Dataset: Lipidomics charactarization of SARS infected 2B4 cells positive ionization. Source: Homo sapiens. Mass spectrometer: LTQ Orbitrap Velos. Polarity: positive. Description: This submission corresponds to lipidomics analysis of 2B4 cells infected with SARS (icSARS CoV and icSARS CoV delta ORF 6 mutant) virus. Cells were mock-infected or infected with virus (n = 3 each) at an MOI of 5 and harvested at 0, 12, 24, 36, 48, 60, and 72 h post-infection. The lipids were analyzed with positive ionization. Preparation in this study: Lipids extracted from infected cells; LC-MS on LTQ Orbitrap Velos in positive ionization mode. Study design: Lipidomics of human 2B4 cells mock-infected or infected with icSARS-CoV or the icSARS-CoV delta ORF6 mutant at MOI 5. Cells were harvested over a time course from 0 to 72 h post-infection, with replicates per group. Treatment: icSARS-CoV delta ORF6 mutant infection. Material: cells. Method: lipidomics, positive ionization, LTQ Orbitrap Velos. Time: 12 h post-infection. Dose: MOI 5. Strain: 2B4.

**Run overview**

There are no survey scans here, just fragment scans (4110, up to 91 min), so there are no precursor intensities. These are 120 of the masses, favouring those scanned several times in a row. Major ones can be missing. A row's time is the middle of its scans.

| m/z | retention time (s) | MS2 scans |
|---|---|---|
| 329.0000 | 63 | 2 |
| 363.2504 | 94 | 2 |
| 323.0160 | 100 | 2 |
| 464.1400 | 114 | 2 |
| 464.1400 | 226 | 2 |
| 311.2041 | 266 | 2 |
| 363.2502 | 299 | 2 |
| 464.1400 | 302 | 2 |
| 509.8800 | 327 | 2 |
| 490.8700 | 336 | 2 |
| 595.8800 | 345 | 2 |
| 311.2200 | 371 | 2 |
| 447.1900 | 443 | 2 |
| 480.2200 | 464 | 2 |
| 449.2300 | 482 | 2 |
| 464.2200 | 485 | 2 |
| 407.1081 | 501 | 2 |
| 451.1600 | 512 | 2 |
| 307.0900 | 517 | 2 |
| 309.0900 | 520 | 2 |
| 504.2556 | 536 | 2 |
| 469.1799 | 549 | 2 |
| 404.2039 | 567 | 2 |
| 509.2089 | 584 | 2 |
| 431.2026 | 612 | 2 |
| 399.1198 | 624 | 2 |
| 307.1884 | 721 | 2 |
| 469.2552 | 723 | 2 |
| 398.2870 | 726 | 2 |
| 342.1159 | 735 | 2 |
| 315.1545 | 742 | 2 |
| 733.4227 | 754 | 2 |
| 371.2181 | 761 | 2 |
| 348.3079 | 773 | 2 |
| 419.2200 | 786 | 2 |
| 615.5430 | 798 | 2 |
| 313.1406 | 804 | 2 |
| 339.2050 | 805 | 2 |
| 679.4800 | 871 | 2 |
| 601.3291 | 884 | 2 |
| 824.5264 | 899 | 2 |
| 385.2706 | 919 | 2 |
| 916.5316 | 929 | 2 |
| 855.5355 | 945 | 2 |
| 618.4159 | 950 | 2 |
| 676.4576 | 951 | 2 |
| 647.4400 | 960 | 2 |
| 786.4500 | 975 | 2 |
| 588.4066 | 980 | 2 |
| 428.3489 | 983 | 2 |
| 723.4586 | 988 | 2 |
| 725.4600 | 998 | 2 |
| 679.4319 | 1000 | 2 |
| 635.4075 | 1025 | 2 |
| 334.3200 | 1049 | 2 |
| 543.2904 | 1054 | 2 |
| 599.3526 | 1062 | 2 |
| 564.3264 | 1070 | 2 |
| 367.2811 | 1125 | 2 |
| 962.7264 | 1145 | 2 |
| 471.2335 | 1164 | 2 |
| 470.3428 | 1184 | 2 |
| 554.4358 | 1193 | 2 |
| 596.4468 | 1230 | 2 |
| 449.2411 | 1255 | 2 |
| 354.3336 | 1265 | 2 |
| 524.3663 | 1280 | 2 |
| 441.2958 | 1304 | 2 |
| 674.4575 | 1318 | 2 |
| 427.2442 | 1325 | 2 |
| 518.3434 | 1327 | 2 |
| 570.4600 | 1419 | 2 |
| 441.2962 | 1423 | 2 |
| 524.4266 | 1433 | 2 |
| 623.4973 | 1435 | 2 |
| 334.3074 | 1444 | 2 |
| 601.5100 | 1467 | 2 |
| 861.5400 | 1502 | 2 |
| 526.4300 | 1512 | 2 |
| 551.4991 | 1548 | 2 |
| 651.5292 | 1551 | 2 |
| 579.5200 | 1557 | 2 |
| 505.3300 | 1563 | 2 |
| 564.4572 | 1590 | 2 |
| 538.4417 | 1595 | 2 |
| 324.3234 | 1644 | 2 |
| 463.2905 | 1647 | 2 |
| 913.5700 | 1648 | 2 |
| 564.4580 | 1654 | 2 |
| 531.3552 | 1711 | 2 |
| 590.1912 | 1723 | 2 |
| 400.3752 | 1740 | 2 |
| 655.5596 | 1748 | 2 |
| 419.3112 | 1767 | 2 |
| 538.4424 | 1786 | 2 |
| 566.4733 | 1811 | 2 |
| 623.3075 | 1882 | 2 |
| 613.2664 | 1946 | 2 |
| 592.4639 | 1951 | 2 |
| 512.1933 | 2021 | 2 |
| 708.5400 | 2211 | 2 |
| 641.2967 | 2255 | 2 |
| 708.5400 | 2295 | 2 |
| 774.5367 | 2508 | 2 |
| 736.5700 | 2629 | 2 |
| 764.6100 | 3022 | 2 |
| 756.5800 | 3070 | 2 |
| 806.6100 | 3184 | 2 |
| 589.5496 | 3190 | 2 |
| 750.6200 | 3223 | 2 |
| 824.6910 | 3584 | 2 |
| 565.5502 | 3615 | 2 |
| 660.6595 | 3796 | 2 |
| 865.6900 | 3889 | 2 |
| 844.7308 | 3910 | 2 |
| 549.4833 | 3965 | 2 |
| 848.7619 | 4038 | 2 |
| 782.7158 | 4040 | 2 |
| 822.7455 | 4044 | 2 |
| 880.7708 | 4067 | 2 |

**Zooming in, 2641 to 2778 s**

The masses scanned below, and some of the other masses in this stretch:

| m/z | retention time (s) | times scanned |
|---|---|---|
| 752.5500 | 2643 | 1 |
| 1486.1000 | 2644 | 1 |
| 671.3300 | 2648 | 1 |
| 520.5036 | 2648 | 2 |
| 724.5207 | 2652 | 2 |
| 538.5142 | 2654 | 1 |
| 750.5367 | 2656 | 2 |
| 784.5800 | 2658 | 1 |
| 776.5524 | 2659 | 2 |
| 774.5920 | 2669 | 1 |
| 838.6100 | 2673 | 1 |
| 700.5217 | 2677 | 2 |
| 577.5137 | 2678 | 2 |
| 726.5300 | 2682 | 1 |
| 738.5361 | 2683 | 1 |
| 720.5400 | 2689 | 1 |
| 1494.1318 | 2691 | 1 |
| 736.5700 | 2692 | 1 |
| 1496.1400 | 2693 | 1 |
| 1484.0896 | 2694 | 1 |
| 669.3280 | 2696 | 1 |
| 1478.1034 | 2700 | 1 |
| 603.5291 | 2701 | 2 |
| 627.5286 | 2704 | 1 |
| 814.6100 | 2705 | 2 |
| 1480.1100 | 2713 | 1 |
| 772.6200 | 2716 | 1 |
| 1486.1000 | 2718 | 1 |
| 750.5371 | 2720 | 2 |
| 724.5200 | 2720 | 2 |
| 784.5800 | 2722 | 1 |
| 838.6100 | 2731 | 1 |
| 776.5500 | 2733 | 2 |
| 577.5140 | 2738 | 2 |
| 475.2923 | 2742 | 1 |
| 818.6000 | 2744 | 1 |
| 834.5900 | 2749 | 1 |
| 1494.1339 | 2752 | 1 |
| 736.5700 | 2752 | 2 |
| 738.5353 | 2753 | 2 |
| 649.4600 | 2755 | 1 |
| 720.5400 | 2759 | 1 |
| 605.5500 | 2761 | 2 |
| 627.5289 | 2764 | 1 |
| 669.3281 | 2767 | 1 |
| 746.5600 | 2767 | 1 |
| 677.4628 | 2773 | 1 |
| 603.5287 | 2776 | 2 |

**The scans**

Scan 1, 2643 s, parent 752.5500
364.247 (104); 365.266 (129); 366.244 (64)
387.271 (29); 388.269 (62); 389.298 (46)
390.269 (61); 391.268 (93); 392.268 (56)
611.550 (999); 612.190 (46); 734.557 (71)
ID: Best ion formula, uncertain: C43H79NO7P+. A better scan would help confirm this.
Assigned peaks:
- 365.266 C22H37O4+
- 364.247 C21H34NO4+

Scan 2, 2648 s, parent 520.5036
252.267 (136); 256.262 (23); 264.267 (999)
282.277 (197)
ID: [M+H-H2O]+ of Cer 18:1;O2/16:0, C34H67NO3 (rule-based lipid annotation). Double-bond positions are not determined.
Assigned peaks:
- 282.277 C18H36NO+
- 264.267 C18H34N+
- 252.267 C17H34N+

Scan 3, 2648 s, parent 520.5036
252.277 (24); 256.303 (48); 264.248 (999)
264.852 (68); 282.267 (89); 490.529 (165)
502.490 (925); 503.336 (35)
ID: Composition C34H66NO2+; not identified further. A better scan would help confirm this. Much of the strong signal is not assigned to this ion.

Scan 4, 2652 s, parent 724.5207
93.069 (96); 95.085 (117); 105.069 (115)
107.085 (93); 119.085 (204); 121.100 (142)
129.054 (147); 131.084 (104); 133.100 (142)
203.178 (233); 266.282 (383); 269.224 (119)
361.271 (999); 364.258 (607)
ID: Composition C41H75NO7P+; not identified further. Class: Glycerophospholipids.
Assigned peaks:
- 364.258 C18H39NO4P+
- 361.271 C23H37O3+
- 269.224 C20H29+
- 266.282 C18H36N+
- 203.178 C15H23+
- 133.100 C10H13+
- 131.084 C10H11+
- 129.054 C6H9O3+
- 121.100 C9H13+
- 119.085 C9H11+
- 107.085 C8H11+
- 105.069 C8H9+
- 95.085 C7H11+
- 93.069 C7H9+

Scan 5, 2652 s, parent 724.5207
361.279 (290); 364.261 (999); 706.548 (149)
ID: Best ion formula, uncertain: C41H75NO7P+. A better scan would help confirm this.
Assigned peaks:
- 364.261 C25H34NO+

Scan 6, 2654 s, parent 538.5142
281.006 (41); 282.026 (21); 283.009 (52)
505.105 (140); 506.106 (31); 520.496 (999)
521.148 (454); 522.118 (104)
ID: Best ion formula, uncertain: C34H68NO3+. A better scan would help confirm this.

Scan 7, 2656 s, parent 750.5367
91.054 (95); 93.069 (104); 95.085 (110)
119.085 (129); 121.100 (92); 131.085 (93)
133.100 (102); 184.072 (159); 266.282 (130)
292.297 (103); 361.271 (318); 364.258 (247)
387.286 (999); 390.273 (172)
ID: Composition C43H77NO7P+; not identified further. Class: Glycerophospholipids.
Assigned peaks:
- 390.273 C20H41NO4P+
- 387.286 C25H39O3+
- 364.258 C18H39NO4P+
- 361.271 C23H37O3+
- 292.297 C20H38N+
- 266.282 C18H36N+
- 184.072 C5H15NO4P+
- 133.100 C10H13+
- 131.085 C10H11+
- 121.100 C9H13+
- 119.085 C9H11+
- 95.085 C7H11+
- 93.069 C7H9+
- 91.054 C7H7+

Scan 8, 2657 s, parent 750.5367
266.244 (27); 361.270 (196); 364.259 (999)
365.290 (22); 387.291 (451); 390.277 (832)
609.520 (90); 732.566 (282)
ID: [M+H]+ of PE O-38:6, C43H76NO7P.
Assigned peaks:
- 609.520 C41H69O3+
- 390.277 C27H36NO+
- 387.291 C28H37N+•
- 361.270 C23H37O3+

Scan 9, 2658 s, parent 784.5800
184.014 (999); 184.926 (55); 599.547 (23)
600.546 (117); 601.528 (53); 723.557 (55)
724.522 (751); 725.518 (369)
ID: Tentatively the lipid PC 36:3 (C44H82NO8P, [M+H]+).
Assigned peaks:
- 724.522 C41H75NO7P+ (loss of C3H8O)
- 184.014 C7H7NO3P+

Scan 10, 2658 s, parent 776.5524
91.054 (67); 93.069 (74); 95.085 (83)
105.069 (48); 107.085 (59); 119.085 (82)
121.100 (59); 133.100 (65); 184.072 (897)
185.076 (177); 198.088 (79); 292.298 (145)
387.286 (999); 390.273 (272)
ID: Composition C45H79NO7P+; not identified further. Class: Glycerophospholipids.
Assigned peaks:
- 390.273 C20H41NO4P+
- 387.286 C25H39O3+
- 292.298 C20H38N+
- 198.088 C6H17NO4P+
- 184.072 C5H15NO4P+
- 133.100 C10H13+
- 121.100 C9H13+
- 119.085 C9H11+
- 107.085 C8H11+
- 105.069 C8H9+
- 95.085 C7H11+
- 93.069 C7H9+
- 91.054 C7H7+

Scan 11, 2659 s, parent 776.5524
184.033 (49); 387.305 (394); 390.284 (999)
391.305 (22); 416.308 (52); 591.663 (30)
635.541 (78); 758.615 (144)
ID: Composition C45H79NO7P+; not identified further. A better scan would help confirm this.

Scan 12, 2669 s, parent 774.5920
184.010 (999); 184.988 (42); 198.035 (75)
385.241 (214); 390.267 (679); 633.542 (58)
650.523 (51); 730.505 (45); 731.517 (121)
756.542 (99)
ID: Best ion formula, uncertain: C43H85NO8P+. A better scan would help confirm this.

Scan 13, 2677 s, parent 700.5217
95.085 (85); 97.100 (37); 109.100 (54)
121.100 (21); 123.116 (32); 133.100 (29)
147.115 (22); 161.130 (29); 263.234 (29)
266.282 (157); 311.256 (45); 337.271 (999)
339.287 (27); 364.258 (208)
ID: Lipid PE O-34:3 (C39H74NO7P, [M+H]+), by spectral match. Only the total of carbons and double bonds is known. (ether phosphatidylethanolamine).
Assigned peaks:
- 364.258 C18H39NO4P+
- 337.271 C21H37O3+
- 266.282 C18H36N+
- 263.234 C18H31O+
- 161.130 C12H17+
- 147.115 C11H15+
- 133.100 C10H13+
- 123.116 C9H15+
- 121.100 C9H13+
- 109.100 C8H13+
- 97.100 C7H13+
- 95.085 C7H11+

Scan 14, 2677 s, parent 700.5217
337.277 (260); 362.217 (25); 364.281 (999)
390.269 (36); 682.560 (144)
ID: Composition C39H75NO7P+; not identified further. Class: Glycerophospholipids. A better scan would help confirm this.
Assigned peaks:
- 364.281 C22H38NO3+

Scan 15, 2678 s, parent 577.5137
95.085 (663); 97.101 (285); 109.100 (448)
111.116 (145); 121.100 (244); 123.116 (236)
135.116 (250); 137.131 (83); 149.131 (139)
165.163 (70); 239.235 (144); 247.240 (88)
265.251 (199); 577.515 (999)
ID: Composition C37H69O4+; not identified further. Class: Glycerolipids.
Assigned peaks:
- 577.515 precursor
- 265.251 C18H33O+
- 247.240 C18H31+
- 239.235 C16H31O+
- 165.163 C12H21+
- 149.131 C11H17+
- 137.131 C10H17+
- 135.116 C10H15+
- 123.116 C9H15+
- 121.100 C9H13+
- 111.116 C8H15+
- 109.100 C8H13+
- 97.101 C7H13+
- 95.085 C7H11+

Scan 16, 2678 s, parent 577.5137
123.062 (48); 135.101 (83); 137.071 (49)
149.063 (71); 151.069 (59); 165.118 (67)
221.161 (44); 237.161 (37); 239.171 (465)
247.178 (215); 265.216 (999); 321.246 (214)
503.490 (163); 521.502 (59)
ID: Composition C37H69O4+; not identified further. A better scan would help confirm this.

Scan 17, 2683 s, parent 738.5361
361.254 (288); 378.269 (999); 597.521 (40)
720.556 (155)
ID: Best ion formula, uncertain: C42H77NO7P+. A better scan would help confirm this.

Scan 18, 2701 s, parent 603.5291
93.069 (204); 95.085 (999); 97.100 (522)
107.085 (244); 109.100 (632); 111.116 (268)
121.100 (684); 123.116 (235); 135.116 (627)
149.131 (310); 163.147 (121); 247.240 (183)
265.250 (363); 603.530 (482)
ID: Ion C39H71O4+, likely [M+H-H2O]+ of C39H72O5; structure open. Class: Glycerolipids.
Assigned peaks:
- 603.530 precursor
- 265.250 C18H33O+
- 247.240 C18H31+
- 163.147 C12H19+
- 149.131 C11H17+
- 135.116 C10H15+
- 123.116 C9H15+
- 121.100 C9H13+
- 111.116 C8H15+
- 109.100 C8H13+
- 107.085 C8H11+
- 97.100 C7H13+
- 95.085 C7H11+
- 93.069 C7H9+

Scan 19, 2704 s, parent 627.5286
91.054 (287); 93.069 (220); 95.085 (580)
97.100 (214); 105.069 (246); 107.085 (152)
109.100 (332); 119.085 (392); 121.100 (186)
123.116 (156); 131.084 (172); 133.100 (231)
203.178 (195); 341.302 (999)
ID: Ion C41H71O4+, likely [M+H-H2O]+ of C41H72O5; structure open. Class: Glycerolipids.
Assigned peaks:
- 341.302 C21H41O3+
- 203.178 C15H23+
- 133.100 C10H13+
- 131.084 C10H11+
- 123.116 C9H15+
- 121.100 C9H13+
- 119.085 C9H11+
- 109.100 C8H13+
- 107.085 C8H11+
- 105.069 C8H9+
- 97.100 C7H13+
- 95.085 C7H11+
- 93.069 C7H9+
- 91.054 C7H7+

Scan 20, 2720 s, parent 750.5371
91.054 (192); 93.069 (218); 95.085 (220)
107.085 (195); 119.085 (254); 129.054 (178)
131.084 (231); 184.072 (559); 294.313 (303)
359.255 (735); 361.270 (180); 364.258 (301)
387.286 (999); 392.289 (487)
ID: Composition C43H77NO7P+; not identified further. Class: Glycerophospholipids.
Assigned peaks:
- 392.289 C20H43NO4P+
- 387.286 C25H39O3+
- 364.258 C18H39NO4P+
- 361.270 C23H37O3+
- 359.255 C23H35O3+
- 294.313 C20H40N+
- 184.072 C5H15NO4P+
- 131.084 C10H11+
- 129.054 C6H9O3+
- 119.085 C9H11+
- 107.085 C8H11+
- 95.085 C7H11+
- 93.069 C7H9+
- 91.054 C7H7+

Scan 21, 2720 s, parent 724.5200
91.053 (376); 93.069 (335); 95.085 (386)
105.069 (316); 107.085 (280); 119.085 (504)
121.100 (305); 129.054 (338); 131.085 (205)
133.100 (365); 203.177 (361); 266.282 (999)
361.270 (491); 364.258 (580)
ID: Composition C41H75NO7P+; not identified further. Class: Glycerophospholipids.
Assigned peaks:
- 364.258 C18H39NO4P+
- 361.270 C23H37O3+
- 266.282 C18H36N+
- 203.177 C15H23+
- 133.100 C10H13+
- 131.085 C10H11+
- 129.054 C6H9O3+
- 121.100 C9H13+
- 119.085 C9H11+
- 107.085 C8H11+
- 105.069 C8H9+
- 95.085 C7H11+
- 93.069 C7H9+
- 91.053 C7H7+

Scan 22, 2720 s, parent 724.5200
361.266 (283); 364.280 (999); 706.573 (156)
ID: Best ion formula, uncertain: C41H75NO7P+. A better scan would help confirm this.

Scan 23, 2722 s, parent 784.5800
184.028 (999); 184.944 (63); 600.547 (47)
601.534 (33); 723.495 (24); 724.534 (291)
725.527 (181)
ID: Ion C44H83NO8P+, likely [M+H]+ of C44H82NO8P; structure open. Class: Glycerophospholipids.
Assigned peaks:
- 725.527 C41H76NO7P+•
- 724.534 C42H77O7P+•
- 600.547 C43H70N+
- 184.028 C8H9O3P+•

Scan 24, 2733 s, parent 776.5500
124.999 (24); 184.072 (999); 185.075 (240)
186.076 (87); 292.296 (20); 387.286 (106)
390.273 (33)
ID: Composition C45H79NO7P+; not identified further. Class: Glycerophospholipids.
Assigned peaks:
- 387.286 C25H39O3+
- 184.072 C5H15NO4P+

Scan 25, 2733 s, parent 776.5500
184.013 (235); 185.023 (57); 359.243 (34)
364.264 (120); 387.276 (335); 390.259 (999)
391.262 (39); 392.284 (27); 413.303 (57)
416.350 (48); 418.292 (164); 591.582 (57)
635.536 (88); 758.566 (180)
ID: Composition C45H79NO7P+; not identified further. A better scan would help confirm this.

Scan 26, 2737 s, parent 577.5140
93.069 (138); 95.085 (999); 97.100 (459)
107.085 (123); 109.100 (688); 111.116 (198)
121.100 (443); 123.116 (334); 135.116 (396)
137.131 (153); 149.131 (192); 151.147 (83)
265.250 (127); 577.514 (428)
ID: Composition C37H69O4+; not identified further. Class: Glycerolipids.
Assigned peaks:
- 577.514 precursor
- 265.250 C18H33O+
- 151.147 C11H19+
- 149.131 C11H17+
- 137.131 C10H17+
- 135.116 C10H15+
- 123.116 C9H15+
- 121.100 C9H13+
- 111.116 C8H15+
- 109.100 C8H13+
- 107.085 C8H11+
- 97.100 C7H13+
- 95.085 C7H11+
- 93.069 C7H9+

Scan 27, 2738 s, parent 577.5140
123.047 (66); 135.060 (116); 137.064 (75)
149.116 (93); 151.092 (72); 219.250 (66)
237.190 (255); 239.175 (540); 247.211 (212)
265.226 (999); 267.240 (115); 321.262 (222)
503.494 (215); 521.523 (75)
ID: Best ion formula, uncertain: C37H69O4+. A better scan would help confirm this.

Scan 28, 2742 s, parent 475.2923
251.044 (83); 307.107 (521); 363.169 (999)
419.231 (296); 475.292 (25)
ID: Ion C28H44O4P+, likely [M+H]+ of C28H43O4P; structure open. Class: Organic phosphoric acids and derivatives.
Assigned peaks:
- 475.292 precursor
- 419.231 C24H36O4P+ (loss of C4H8)
- 363.169 C20H28O4P+
- 307.107 C16H20O4P+
- 251.044 C12H12O4P+
Possible structures for C28H43O4P [M+H]+ (probability):
- bis(2,4-ditert-butylphenyl) hydrogen phosphate, CC(C)(C)c1ccc(OP(=O)(O)Oc2ccc(C(C)(C)C)cc2C(C)(C)C)c(C(C)(C)C)c1 0.36
- other 0.64

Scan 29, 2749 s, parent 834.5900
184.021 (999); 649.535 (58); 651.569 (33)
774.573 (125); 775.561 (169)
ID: Tentatively the lipid PC 38:3 (C46H86NO8P, [M+Na]+). Another ion of the same compound would help confirm this.
Assigned peaks:
- 775.561 C46H80O7P+
- 774.573 C44H82NNaO6P+ (loss of C2H4O2)
- 184.021 C5H7NNaO5+

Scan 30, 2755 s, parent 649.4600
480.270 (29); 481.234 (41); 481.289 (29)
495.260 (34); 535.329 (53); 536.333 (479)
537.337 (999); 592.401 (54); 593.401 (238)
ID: Ranked ion formulas (unconfirmed): C38H65O8+ 0.23.

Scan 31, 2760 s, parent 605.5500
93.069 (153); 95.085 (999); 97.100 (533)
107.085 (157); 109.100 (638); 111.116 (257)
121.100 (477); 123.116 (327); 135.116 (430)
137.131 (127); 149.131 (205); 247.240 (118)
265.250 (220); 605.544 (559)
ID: Low-mass fragments fit 149.131 C11H17+, 137.131 C10H17+, 135.116 C10H15+, 123.116 C9H15+, 121.100 C9H13+, 111.116 C8H15+, 109.100 C8H13+, 107.085 C8H11+, 97.100 C7H13+, 95.085 C7H11+, 93.069 C7H9+.

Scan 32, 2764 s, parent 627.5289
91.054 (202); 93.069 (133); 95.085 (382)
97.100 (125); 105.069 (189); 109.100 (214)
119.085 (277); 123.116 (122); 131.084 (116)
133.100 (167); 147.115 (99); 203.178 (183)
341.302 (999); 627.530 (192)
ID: Ion C41H71O4+, likely [M+H-H2O]+ of C41H72O5; structure open. Class: Glycerolipids.
Assigned peaks:
- 627.530 precursor
- 341.302 C21H41O3+
- 203.178 C15H23+
- 147.115 C11H15+
- 133.100 C10H13+
- 131.084 C10H11+
- 123.116 C9H15+
- 119.085 C9H11+
- 109.100 C8H13+
- 105.069 C8H9+
- 97.100 C7H13+
- 95.085 C7H11+
- 93.069 C7H9+
- 91.054 C7H7+

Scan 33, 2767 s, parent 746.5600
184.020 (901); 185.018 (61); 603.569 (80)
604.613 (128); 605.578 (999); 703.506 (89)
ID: Best ion formula, uncertain: C41H81NO8P+. A better scan would help confirm this.

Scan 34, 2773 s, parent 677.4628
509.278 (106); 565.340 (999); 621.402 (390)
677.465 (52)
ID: Best ion formula, uncertain: C43H66O4P+.
Assigned peaks:
- 677.465 precursor
- 621.402 C39H58O4P+ (loss of C4H8)
- 565.340 C35H50O4P+
- 509.278 C31H42O4P+

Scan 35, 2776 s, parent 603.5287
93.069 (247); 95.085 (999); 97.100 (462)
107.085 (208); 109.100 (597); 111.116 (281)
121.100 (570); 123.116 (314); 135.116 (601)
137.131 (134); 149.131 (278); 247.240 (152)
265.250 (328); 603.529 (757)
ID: Ion C39H71O4+, likely [M+H-H2O]+ of C39H72O5; structure open. Class: Glycerolipids.
Assigned peaks:
- 603.529 precursor
- 265.250 C18H33O+
- 247.240 C18H31+
- 149.131 C11H17+
- 137.131 C10H17+
- 135.116 C10H15+
- 123.116 C9H15+
- 121.100 C9H13+
- 111.116 C8H15+
- 109.100 C8H13+
- 107.085 C8H11+
- 97.100 C7H13+
- 95.085 C7H11+
- 93.069 C7H9+

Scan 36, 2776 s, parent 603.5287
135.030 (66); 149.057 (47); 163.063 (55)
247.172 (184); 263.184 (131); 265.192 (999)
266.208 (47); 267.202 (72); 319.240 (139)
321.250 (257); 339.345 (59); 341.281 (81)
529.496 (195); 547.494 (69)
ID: Ion C39H71O4+, likely [M+H-H2O]+ of C39H72O5; structure open. Class: Glycerolipids. A better scan would help confirm this.
Assigned peaks:
- 529.496 C36H65O2+ (loss of C3H6O2)
- 319.240 C24H31+
- 265.192 C20H25+

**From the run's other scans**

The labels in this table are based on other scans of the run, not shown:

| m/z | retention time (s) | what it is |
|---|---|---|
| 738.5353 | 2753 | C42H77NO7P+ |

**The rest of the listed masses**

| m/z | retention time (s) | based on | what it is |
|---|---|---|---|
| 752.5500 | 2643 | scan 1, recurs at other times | tentatively C43H79NO7P+ (perhaps background, or a peak's tail) |
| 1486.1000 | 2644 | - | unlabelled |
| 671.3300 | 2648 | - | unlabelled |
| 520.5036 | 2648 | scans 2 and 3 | Cer 18:1;O2/16:0, C34H67NO3 [M+H-H2O]+ |
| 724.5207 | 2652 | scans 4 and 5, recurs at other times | C41H75NO7P+ (perhaps background, or a peak's tail) |
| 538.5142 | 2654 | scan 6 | tentatively C34H68NO3+ |
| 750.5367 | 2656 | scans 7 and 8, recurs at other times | PE O-38:6, C43H76NO7P [M+H]+ (perhaps background, or a peak's tail) |
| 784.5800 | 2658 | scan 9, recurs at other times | tentatively PC 36:3, C44H82NO8P [M+H]+ (perhaps background, or a peak's tail) |
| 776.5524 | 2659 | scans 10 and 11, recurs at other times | C45H79NO7P+ (perhaps background, or a peak's tail) |
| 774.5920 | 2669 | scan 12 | tentatively C43H85NO8P+ |
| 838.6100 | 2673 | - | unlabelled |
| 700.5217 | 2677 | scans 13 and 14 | putatively PE O-34:3, C39H74NO7P [M+H]+ |
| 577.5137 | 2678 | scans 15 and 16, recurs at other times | C37H69O4+ (perhaps background, or a peak's tail) |
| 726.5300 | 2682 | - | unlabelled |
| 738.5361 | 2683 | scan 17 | tentatively C42H77NO7P+ |
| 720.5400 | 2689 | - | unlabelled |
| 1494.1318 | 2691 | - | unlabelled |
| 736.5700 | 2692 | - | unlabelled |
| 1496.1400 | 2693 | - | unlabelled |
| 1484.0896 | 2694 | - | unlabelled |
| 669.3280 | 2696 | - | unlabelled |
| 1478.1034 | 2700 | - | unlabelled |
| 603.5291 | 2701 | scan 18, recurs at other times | probably C39H72O5 [M+H-H2O]+ (perhaps background, or a peak's tail) |
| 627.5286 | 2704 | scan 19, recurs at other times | probably C41H72O5 [M+H-H2O]+ (perhaps background, or a peak's tail) |
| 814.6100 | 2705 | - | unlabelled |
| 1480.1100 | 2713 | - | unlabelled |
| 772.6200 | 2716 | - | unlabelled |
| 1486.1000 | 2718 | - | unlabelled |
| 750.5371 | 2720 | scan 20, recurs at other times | C43H77NO7P+ (perhaps background, or a peak's tail) |
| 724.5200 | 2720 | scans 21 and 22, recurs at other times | C41H75NO7P+ (perhaps background, or a peak's tail) |
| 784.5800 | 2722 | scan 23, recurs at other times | probably C44H82NO8P [M+H]+ (perhaps background, or a peak's tail) |
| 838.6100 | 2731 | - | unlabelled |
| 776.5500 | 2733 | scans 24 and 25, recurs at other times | C45H79NO7P+ (perhaps background, or a peak's tail) |
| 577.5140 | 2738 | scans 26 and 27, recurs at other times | C37H69O4+ (perhaps background, or a peak's tail) |
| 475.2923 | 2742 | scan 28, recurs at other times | probably C28H43O4P [M+H]+ (perhaps background, or a peak's tail) |
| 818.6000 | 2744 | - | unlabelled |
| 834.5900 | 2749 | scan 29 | tentatively PC 38:3, C46H86NO8P [M+Na]+ |
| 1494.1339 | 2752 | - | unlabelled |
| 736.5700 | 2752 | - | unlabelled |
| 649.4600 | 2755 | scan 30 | unlabelled |
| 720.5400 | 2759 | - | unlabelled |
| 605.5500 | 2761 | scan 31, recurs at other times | unlabelled (perhaps background, or a peak's tail) |
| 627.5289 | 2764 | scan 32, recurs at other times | probably C41H72O5 [M+H-H2O]+ (perhaps background, or a peak's tail) |
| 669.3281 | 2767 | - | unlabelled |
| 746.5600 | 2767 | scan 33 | tentatively C41H81NO8P+ |
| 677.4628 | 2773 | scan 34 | tentatively C43H66O4P+ |
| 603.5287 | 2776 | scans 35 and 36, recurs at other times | probably C39H72O5 [M+H-H2O]+ (perhaps background, or a peak's tail) |